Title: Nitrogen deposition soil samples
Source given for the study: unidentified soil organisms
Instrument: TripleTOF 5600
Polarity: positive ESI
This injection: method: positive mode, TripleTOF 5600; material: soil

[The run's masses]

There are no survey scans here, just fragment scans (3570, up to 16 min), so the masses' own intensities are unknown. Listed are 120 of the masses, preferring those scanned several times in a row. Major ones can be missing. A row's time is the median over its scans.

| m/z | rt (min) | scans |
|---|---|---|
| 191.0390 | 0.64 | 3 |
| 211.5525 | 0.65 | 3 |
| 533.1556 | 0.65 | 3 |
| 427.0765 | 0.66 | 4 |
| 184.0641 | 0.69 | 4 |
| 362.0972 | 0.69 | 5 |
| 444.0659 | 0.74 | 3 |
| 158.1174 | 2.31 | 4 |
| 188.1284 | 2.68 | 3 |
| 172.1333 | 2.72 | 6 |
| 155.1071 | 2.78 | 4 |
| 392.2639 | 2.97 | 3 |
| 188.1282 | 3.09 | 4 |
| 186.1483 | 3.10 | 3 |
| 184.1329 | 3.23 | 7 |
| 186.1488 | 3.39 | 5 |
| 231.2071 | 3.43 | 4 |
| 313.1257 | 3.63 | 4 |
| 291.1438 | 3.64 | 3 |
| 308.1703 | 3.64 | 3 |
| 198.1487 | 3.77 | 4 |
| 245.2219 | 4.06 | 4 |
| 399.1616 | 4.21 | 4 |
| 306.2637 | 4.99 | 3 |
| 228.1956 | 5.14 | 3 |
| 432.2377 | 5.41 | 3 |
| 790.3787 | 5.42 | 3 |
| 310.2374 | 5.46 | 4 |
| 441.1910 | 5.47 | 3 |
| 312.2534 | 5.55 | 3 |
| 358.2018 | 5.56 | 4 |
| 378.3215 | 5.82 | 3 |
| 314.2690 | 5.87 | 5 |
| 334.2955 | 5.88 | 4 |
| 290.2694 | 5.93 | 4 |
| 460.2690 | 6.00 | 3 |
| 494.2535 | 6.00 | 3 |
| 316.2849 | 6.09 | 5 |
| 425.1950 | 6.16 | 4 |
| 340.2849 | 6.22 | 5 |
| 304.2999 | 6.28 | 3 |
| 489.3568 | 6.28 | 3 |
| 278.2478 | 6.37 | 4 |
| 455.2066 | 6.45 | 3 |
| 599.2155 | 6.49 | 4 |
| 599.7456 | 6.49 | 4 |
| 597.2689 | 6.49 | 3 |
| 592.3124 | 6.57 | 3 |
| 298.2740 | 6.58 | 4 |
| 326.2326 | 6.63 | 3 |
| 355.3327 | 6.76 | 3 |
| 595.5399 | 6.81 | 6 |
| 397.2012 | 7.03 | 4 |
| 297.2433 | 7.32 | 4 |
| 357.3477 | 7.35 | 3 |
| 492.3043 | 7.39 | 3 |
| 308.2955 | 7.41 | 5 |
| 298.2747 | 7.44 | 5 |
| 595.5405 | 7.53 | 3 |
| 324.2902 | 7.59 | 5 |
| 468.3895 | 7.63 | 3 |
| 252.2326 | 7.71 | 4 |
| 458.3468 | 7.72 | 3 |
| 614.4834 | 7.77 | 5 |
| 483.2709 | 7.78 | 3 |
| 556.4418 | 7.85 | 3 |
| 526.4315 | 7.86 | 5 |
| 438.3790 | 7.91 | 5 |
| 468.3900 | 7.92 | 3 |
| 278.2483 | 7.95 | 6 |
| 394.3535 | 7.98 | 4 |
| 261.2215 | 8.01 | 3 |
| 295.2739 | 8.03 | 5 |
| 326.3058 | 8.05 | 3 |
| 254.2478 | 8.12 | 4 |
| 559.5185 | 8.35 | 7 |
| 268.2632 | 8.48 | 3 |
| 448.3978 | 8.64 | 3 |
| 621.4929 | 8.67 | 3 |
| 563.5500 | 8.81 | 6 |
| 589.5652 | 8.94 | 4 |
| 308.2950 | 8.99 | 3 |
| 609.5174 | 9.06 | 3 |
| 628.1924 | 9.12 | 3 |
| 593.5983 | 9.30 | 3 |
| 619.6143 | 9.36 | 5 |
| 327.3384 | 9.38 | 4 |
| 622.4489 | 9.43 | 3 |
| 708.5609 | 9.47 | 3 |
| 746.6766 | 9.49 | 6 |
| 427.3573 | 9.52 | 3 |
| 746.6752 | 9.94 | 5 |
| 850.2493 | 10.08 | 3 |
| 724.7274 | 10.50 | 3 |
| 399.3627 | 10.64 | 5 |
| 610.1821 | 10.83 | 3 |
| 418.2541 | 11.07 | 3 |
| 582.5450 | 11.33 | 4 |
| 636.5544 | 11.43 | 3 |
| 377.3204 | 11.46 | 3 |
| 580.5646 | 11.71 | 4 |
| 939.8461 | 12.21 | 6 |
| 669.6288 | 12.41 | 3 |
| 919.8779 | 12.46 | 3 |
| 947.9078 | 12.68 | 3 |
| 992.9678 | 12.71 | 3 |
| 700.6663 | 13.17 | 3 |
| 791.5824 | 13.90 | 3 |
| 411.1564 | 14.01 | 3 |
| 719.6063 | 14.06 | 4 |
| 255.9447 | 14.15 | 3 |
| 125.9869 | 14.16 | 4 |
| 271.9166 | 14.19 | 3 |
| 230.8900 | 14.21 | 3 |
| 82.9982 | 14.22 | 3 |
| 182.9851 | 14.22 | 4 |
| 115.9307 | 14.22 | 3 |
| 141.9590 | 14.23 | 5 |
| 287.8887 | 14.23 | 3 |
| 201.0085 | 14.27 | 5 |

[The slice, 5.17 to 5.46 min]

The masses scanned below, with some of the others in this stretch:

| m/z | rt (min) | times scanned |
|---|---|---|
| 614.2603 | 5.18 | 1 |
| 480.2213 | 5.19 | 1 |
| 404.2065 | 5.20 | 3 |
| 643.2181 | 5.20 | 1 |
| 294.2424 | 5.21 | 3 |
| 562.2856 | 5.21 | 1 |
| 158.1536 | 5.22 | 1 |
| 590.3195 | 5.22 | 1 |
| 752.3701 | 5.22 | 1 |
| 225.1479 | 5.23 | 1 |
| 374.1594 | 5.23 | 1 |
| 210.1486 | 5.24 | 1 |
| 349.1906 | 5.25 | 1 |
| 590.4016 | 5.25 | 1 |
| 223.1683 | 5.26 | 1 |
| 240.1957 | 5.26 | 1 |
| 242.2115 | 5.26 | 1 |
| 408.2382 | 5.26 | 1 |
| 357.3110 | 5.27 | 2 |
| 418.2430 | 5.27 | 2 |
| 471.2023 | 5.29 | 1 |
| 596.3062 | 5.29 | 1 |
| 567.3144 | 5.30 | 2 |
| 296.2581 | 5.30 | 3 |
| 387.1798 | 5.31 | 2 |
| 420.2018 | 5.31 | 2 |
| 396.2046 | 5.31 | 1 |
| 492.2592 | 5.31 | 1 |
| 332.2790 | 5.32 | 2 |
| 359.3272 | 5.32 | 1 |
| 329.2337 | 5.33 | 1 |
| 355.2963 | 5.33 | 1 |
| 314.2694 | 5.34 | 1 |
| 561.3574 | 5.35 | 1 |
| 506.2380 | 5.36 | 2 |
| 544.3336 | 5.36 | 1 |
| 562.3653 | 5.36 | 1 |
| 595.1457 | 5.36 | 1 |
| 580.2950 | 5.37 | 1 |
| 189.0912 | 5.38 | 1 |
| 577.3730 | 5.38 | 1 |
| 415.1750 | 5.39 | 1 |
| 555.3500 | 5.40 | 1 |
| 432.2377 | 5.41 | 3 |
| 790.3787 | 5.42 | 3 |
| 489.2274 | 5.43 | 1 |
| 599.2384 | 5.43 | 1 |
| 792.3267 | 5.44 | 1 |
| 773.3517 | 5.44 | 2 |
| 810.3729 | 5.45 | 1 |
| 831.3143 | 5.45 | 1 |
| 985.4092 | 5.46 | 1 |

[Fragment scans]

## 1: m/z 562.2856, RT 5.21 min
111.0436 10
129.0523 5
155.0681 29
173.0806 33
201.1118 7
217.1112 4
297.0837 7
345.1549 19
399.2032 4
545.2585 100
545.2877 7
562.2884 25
Best ion formula, uncertain: C26H44NO12+. (p = 0.68).
Peaks:
m/z 111.0436 C6H7O2+
m/z 173.0806 C8H13O4+
m/z 201.1118 C10H17O4+
m/z 297.0837 C10H17O10+
m/z 345.1549 C16H25O8+
m/z 399.2032 C20H31O8+ loss of C6H13NO4
m/z 545.2585 C26H41O12+ loss of NH3
m/z 562.2884 precursor

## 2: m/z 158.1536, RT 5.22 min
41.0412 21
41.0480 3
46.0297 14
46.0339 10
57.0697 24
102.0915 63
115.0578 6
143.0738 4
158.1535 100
Likely formula C9H19NO ([M+H]+, ion C9H20NO+). (p = 0.96). Likely class: Carboxylic acids and derivatives.
Peaks:
m/z 46.0297 CH4NO+ loss of C8H16
m/z 57.0697 C4H9+ loss of C5H11NO
m/z 102.0915 C5H12NO+ loss of C4H8
m/z 158.1535 precursor

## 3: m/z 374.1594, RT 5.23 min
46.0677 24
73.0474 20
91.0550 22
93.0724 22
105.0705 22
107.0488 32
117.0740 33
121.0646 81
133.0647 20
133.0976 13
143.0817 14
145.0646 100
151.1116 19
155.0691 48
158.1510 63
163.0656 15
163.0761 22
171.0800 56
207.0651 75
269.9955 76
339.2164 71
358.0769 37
Composition C20H24NO6+; not identified further. (p = 0.94).
Peaks:
m/z 91.0550 C7H7+
m/z 105.0705 C8H9+
m/z 107.0488 C7H7O+
m/z 121.0646 C8H9O+
m/z 133.0647 C9H9O+
m/z 145.0646 C10H9O+
m/z 151.1116 C10H15O+
m/z 155.0691 C8H11O3+
m/z 163.0761 C10H11O2+
m/z 171.0800 C12H11O+
m/z 207.0651 C11H11O4+ loss of C9H13NO2

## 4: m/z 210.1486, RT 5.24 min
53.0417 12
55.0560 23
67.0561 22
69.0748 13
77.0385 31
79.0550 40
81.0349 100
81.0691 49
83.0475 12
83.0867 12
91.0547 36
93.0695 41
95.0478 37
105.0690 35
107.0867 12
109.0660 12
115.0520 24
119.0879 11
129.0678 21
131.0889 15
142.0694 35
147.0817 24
Composition C12H20NO2+; not identified further. (p = 1.00).
Peaks:
m/z 77.0385 C6H5+ loss of C6H15NO2
m/z 79.0550 C6H7+ loss of C6H13NO2
m/z 81.0349 C5H5O+ loss of C7H15NO
m/z 81.0691 C6H9+ loss of C6H11NO2
m/z 83.0867 C6H11+ loss of C6H9NO2
m/z 91.0547 C7H7+ loss of C5H13NO2
m/z 93.0695 C7H9+ loss of C5H11NO2
m/z 95.0478 C6H7O+ loss of C6H13NO
m/z 105.0690 C8H9+ loss of C4H11NO2
m/z 107.0867 C8H11+ loss of C4H9NO2
m/z 109.0660 C7H9O+ loss of C5H11NO
m/z 147.0817 C10H11O+

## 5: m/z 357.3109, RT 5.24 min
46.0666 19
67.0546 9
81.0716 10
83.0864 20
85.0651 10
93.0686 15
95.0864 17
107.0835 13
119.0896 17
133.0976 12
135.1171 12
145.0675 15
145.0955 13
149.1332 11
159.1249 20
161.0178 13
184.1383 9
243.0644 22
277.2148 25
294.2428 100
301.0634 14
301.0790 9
Candidate ion formulas, none certain: C20H41N2O3+, score 0.36. By mass alone: 149.1332 C11H17+, 135.1171 C10H15+, 95.0864 C7H11+, 83.0864 C6H11+, 67.0546 C5H7+, 46.0666 C2H8N+.

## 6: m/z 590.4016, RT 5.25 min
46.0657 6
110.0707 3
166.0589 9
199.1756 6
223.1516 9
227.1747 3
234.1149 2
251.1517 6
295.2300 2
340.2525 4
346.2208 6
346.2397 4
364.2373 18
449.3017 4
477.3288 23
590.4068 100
Likely formula C30H51N7O5 ([M+H]+, ion C30H52N7O5+). This scan alone may not settle the call. (p = 0.72).
Peaks:
m/z 46.0657 C2H8N+
m/z 110.0707 C5H8N3+
m/z 223.1516 C6H19N6O3+
m/z 227.1747 C12H23N2O2+
m/z 251.1517 C12H19N4O2+
m/z 340.2525 C20H30N5+
m/z 346.2208 C13H28N7O4+
m/z 346.2397 C21H32NO3+
m/z 364.2373 C18H30N5O3+
m/z 449.3017 C25H41N2O5+ loss of C5H11N5
m/z 477.3288 C27H45N2O5+ loss of C3H7N5
m/z 590.4068 precursor

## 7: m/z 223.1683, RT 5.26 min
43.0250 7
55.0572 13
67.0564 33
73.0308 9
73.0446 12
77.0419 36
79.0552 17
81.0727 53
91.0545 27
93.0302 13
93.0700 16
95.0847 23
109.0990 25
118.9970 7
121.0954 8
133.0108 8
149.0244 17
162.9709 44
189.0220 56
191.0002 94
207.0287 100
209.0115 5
Best ion formula, uncertain: C14H23O2+. This scan alone may not settle the call. Some main peaks are unassigned, so the spectrum may be mixed.

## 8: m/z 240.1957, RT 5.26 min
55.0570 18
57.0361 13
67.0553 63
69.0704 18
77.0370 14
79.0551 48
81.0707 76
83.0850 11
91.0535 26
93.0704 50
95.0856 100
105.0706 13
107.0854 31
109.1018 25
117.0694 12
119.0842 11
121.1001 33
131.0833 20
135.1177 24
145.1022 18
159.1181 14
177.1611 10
Composition C14H26NO2+; not identified further. (p = 0.99).
Peaks:
m/z 67.0553 C5H7+ loss of C9H19NO2
m/z 69.0704 C5H9+ loss of C9H17NO2
m/z 79.0551 C6H7+ loss of C8H19NO2
m/z 81.0707 C6H9+ loss of C8H17NO2
m/z 83.0850 C6H11+ loss of C8H15NO2
m/z 91.0535 C7H7+
m/z 93.0704 C7H9+ loss of C7H17NO2
m/z 95.0856 C7H11+ loss of C7H15NO2
m/z 105.0706 C8H9+
m/z 107.0854 C8H11+ loss of C6H15NO2
m/z 109.1018 C8H13+ loss of C6H13NO2
m/z 117.0694 C9H9+
m/z 119.0842 C9H11+
m/z 121.1001 C9H13+ loss of C5H13NO2
m/z 135.1177 C10H15+ loss of C4H11NO2
m/z 145.1022 C11H13+
m/z 159.1181 C12H15+

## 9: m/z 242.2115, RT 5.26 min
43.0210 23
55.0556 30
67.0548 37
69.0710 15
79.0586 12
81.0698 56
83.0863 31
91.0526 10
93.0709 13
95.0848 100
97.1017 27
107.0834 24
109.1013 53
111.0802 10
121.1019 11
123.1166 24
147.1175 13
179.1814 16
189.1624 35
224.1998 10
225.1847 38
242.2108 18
Composition C14H28NO2+; not identified further. (p = 0.97).
Peaks:
m/z 55.0556 C4H7+ loss of C10H21NO2
m/z 67.0548 C5H7+ loss of C9H21NO2
m/z 69.0710 C5H9+ loss of C9H19NO2
m/z 81.0698 C6H9+ loss of C8H19NO2
m/z 83.0863 C6H11+ loss of C8H17NO2
m/z 93.0709 C7H9+
m/z 95.0848 C7H11+ loss of C7H17NO2
m/z 97.1017 C7H13+ loss of C7H15NO2
m/z 109.1013 C8H13+ loss of C6H15NO2
m/z 111.0802 C7H11O+ loss of C7H17NO
m/z 121.1019 C9H13+
m/z 123.1166 C9H15+ loss of C5H13NO2
m/z 147.1175 C11H15+
m/z 189.1624 C14H21+ loss of 2 H2O + NH3
m/z 224.1998 C14H26NO+ loss of H2O
m/z 225.1847 C14H25O2+ loss of NH3
m/z 242.2108 precursor

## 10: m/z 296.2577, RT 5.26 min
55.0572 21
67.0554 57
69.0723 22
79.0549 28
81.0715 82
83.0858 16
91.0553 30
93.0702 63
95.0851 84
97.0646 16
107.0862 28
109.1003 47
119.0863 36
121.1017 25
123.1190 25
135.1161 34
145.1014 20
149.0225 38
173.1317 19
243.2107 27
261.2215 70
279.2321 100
Composition C18H34NO2+; not identified further. (p = 1.00).
Peaks:
m/z 67.0554 C5H7+
m/z 79.0549 C6H7+
m/z 83.0858 C6H11+
m/z 91.0553 C7H7+
m/z 93.0702 C7H9+
m/z 95.0851 C7H11+
m/z 97.0646 C6H9O+ loss of C12H25NO
m/z 107.0862 C8H11+ loss of C10H23NO2
m/z 109.1003 C8H13+ loss of C10H21NO2
m/z 119.0863 C9H11+
m/z 121.1017 C9H13+ loss of C9H21NO2
m/z 135.1161 C10H15+ loss of C8H19NO2
m/z 145.1014 C11H13+
m/z 243.2107 C18H27+ loss of 2 H2O + NH3
m/z 261.2215 C18H29O+ loss of H2O + NH3
m/z 279.2321 C18H31O2+ loss of NH3

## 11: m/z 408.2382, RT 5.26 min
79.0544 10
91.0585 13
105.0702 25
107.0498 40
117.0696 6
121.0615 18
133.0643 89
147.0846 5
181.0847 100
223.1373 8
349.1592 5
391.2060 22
Likely formula C22H30O6 ([M+NH4]+, ion C22H34NO6+). (p = 0.97).
Peaks:
m/z 79.0544 C6H7+
m/z 105.0702 C8H9+
m/z 107.0498 C7H7O+
m/z 117.0696 C9H9+
m/z 133.0643 C9H9O+
m/z 181.0847 C10H13O3+

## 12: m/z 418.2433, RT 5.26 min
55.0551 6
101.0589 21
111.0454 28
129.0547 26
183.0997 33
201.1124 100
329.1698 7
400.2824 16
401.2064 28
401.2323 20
Composition C20H36NO8+; not identified further. (p = 0.99).
Peaks:
m/z 55.0551 C4H7+
m/z 101.0589 C5H9O2+
m/z 111.0454 C6H7O2+
m/z 129.0547 C6H9O3+
m/z 201.1124 C10H17O4+

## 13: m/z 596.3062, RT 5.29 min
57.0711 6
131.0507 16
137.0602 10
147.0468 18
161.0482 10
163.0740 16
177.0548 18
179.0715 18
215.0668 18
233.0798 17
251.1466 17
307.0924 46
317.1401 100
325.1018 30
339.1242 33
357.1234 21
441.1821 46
Candidate ion formulas, none certain: C25H51NNaO11S+, score 0.27. By mass alone: 57.0711 C4H9+.

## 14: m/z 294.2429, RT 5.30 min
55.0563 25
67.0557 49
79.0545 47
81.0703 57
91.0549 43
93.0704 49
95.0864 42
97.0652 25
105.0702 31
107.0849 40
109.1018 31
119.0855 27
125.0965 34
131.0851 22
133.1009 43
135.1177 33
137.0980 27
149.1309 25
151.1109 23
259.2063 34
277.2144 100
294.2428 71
Composition C18H32NO2+; not identified further. (p = 1.00).
Peaks:
m/z 67.0557 C5H7+
m/z 79.0545 C6H7+
m/z 81.0703 C6H9+
m/z 91.0549 C7H7+
m/z 93.0704 C7H9+
m/z 95.0864 C7H11+ loss of C11H21NO2
m/z 97.0652 C6H9O+ loss of C12H23NO
m/z 105.0702 C8H9+ loss of C10H23NO2
m/z 107.0849 C8H11+ loss of C10H21NO2
m/z 109.1018 C8H13+ loss of C10H19NO2
m/z 119.0855 C9H11+ loss of C9H21NO2
m/z 125.0965 C8H13O+ loss of C10H19NO
m/z 131.0851 C10H11+
m/z 133.1009 C10H13+ loss of C8H19NO2
m/z 135.1177 C10H15+ loss of C8H17NO2
m/z 151.1109 C10H15O+ loss of C8H17NO
m/z 259.2063 C18H27O+ loss of H2O + NH3
m/z 277.2144 C18H29O2+ loss of NH3
m/z 294.2428 precursor

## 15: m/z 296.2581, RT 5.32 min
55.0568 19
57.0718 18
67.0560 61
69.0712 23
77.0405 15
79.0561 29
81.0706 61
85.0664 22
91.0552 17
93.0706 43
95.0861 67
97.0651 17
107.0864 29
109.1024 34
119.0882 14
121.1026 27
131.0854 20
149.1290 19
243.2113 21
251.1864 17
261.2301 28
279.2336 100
Composition C18H34NO2+; not identified further. (p = 0.99).
Peaks:
m/z 69.0712 C5H9+
m/z 81.0706 C6H9+
m/z 91.0552 C7H7+
m/z 93.0706 C7H9+
m/z 95.0861 C7H11+
m/z 97.0651 C6H9O+ loss of C12H25NO
m/z 107.0864 C8H11+ loss of C10H23NO2
m/z 109.1024 C8H13+ loss of C10H21NO2
m/z 121.1026 C9H13+ loss of C9H21NO2
m/z 131.0854 C10H11+
m/z 243.2113 C18H27+ loss of 2 H2O + NH3
m/z 279.2336 C18H31O2+ loss of NH3

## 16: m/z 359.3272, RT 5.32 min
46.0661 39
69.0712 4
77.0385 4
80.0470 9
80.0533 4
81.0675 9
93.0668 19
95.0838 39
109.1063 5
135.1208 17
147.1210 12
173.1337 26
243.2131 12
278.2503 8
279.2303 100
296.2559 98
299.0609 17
Best ion formula, uncertain: C20H43N2O3+. The call may need more than this one scan.

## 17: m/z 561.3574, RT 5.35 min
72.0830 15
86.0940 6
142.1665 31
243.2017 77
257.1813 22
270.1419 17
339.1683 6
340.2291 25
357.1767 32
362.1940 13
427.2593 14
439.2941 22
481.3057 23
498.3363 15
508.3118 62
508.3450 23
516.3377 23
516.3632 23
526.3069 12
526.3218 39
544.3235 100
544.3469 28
Mass differences fit H2O + NH3 to 526.3218, CH3NO to 516.3377.

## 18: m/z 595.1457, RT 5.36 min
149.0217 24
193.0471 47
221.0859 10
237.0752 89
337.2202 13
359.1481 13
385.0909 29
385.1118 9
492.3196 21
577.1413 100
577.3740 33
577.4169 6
Likely formula C30H26O13 ([M+H]+, ion C30H27O13+).

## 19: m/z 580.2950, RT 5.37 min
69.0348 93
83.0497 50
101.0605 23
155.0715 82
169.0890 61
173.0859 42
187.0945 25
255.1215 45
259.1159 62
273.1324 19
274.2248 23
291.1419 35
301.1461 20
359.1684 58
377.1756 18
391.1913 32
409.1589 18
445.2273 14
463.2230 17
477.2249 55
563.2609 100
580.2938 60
Composition C26H46NO13+; not identified further. This scan alone may not settle the call. (p = 0.94).
Peaks:
m/z 69.0348 C4H5O+
m/z 83.0497 C5H7O+
m/z 101.0605 C5H9O2+
m/z 155.0715 C8H11O3+
m/z 255.1215 C13H19O5+
m/z 259.1159 C12H19O6+
m/z 273.1324 C13H21O6+
m/z 291.1419 C13H23O7+
m/z 359.1684 C17H27O8+
m/z 445.2273 C18H37O12+ loss of C8H9NO
m/z 580.2938 precursor

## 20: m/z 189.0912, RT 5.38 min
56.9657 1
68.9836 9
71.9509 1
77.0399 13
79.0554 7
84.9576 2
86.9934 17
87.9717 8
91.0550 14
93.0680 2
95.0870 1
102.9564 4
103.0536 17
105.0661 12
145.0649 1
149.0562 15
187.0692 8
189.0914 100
By mass alone: 95.0870 C7H11+, 91.0550 C7H7+, 79.0554 C6H7+. Often a marker: 91.0550 (benzyl or tropylium); isomers are possible.

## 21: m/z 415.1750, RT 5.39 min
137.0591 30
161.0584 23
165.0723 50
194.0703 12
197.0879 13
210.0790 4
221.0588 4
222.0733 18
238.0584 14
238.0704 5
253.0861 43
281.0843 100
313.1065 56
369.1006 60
Best ion formula, uncertain: C23H27O7+. This scan alone may not settle the call. Some main peaks are unassigned, so the spectrum may be mixed.

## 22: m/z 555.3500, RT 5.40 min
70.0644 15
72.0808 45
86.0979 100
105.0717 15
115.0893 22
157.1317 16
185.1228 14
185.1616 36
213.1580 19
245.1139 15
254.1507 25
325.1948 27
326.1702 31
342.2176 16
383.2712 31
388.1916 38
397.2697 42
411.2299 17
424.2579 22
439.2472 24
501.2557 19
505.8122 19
By mass alone: 86.0979 C5H12N+, 72.0808 C4H10N+, 70.0644 C4H8N+. Often a marker: 86.0979 (leucine or isoleucine immonium), 70.0644 (proline immonium); isomers are possible.

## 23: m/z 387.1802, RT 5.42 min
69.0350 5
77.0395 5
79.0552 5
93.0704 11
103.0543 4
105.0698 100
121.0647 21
Likely formula C22H26O6 ([M+H]+, ion C22H27O6+). (p = 0.91).
Peaks:
m/z 69.0350 C4H5O+
m/z 77.0395 C6H5+
m/z 79.0552 C6H7+
m/z 93.0704 C7H9+
m/z 103.0543 C8H7+
m/z 105.0698 C8H9+
m/z 121.0647 C8H9O+
Ranked candidates for C22H26O6 [M+H]+:
Cc1ccc(C2OC3COC(c4ccc(C)cc4)OC3C(C(O)CO)O2)cc1, p=51%
Cc1ccc(C2OCC(C3OC(c4ccc(C)cc4)OC3C(O)CO)O2)cc1, p=5%
Cc1ccc(C2OCC(C(O)C(O)C3COC(c4ccc(C)cc4)O3)O2)cc1, p=4%
none of these, p=40%

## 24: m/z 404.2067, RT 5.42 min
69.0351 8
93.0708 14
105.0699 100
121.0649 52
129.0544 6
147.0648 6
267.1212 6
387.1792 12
Composition C22H30NO6+; not identified further. (p = 1.00).
Peaks:
m/z 93.0708 C7H9+
m/z 105.0699 C8H9+
m/z 121.0649 C8H9O+
m/z 129.0544 C6H9O3+
m/z 147.0648 C6H11O4+
m/z 267.1212 C14H19O5+ loss of C8H11NO
m/z 387.1792 C22H27O6+ loss of NH3

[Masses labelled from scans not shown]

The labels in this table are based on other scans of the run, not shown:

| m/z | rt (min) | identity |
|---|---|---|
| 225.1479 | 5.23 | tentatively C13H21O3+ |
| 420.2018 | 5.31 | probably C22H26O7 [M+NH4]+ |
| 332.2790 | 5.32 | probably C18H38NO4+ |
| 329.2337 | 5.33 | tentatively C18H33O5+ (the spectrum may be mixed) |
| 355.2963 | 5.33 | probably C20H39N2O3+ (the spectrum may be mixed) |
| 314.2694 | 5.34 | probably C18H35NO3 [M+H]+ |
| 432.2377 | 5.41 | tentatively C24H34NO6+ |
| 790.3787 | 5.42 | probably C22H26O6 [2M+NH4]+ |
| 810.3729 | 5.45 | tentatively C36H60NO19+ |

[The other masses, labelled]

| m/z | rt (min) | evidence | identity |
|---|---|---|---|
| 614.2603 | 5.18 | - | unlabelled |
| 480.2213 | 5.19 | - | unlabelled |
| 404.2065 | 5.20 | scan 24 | C22H30NO6+ |
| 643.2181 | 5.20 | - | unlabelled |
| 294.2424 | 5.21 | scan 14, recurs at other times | C18H32NO2+ (perhaps background, or a peak's tail) |
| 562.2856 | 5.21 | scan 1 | tentatively C26H44NO12+ |
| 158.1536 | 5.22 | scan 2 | probably C9H19NO [M+H]+ |
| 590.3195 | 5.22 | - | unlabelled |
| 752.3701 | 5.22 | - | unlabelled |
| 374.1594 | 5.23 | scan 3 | C20H24NO6+ |
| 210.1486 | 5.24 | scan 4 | C12H20NO2+ |
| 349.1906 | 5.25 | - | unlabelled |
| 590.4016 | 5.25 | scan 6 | probably C30H51N7O5 [M+H]+ |
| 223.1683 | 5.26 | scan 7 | tentatively C14H23O2+ (the spectrum may be mixed) |
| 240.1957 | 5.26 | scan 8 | C14H26NO2+ |
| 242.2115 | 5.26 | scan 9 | C14H28NO2+ |
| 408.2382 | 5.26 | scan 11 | probably C22H30O6 [M+NH4]+ |
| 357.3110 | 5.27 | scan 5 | unlabelled |
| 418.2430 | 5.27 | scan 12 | C20H36NO8+ |
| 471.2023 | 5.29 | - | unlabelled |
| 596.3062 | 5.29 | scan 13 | unlabelled |
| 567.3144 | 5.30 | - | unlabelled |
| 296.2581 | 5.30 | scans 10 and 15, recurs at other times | C18H34NO2+ (perhaps background, or a peak's tail) |
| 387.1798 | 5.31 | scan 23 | probably C22H26O6 [M+H]+ |
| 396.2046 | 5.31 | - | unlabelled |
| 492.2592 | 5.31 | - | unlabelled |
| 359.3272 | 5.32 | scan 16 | tentatively C20H43N2O3+ |
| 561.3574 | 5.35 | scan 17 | unlabelled |
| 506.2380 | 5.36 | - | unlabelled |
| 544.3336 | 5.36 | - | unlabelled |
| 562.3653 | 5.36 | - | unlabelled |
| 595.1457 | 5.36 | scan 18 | probably C30H26O13 [M+H]+ |
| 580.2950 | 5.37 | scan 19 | probably C26H46NO13+ |
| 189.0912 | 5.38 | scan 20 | unlabelled |
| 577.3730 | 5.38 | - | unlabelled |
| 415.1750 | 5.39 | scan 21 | tentatively C23H27O7+ (the spectrum may be mixed) |
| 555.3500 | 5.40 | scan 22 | unlabelled |
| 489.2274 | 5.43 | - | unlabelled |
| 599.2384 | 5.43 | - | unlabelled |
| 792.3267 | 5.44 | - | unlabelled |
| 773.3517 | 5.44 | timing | probably [2M+H]+ of the molecule that gives 790.3787 (C22H26O6) |
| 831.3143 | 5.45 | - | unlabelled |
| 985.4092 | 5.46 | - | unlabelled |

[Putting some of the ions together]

- At 5.42 min, 2 masses probably come from one molecule, C22H26O6: 790.3787 [2M+NH4]+ and 773.3517 [2M+H]+.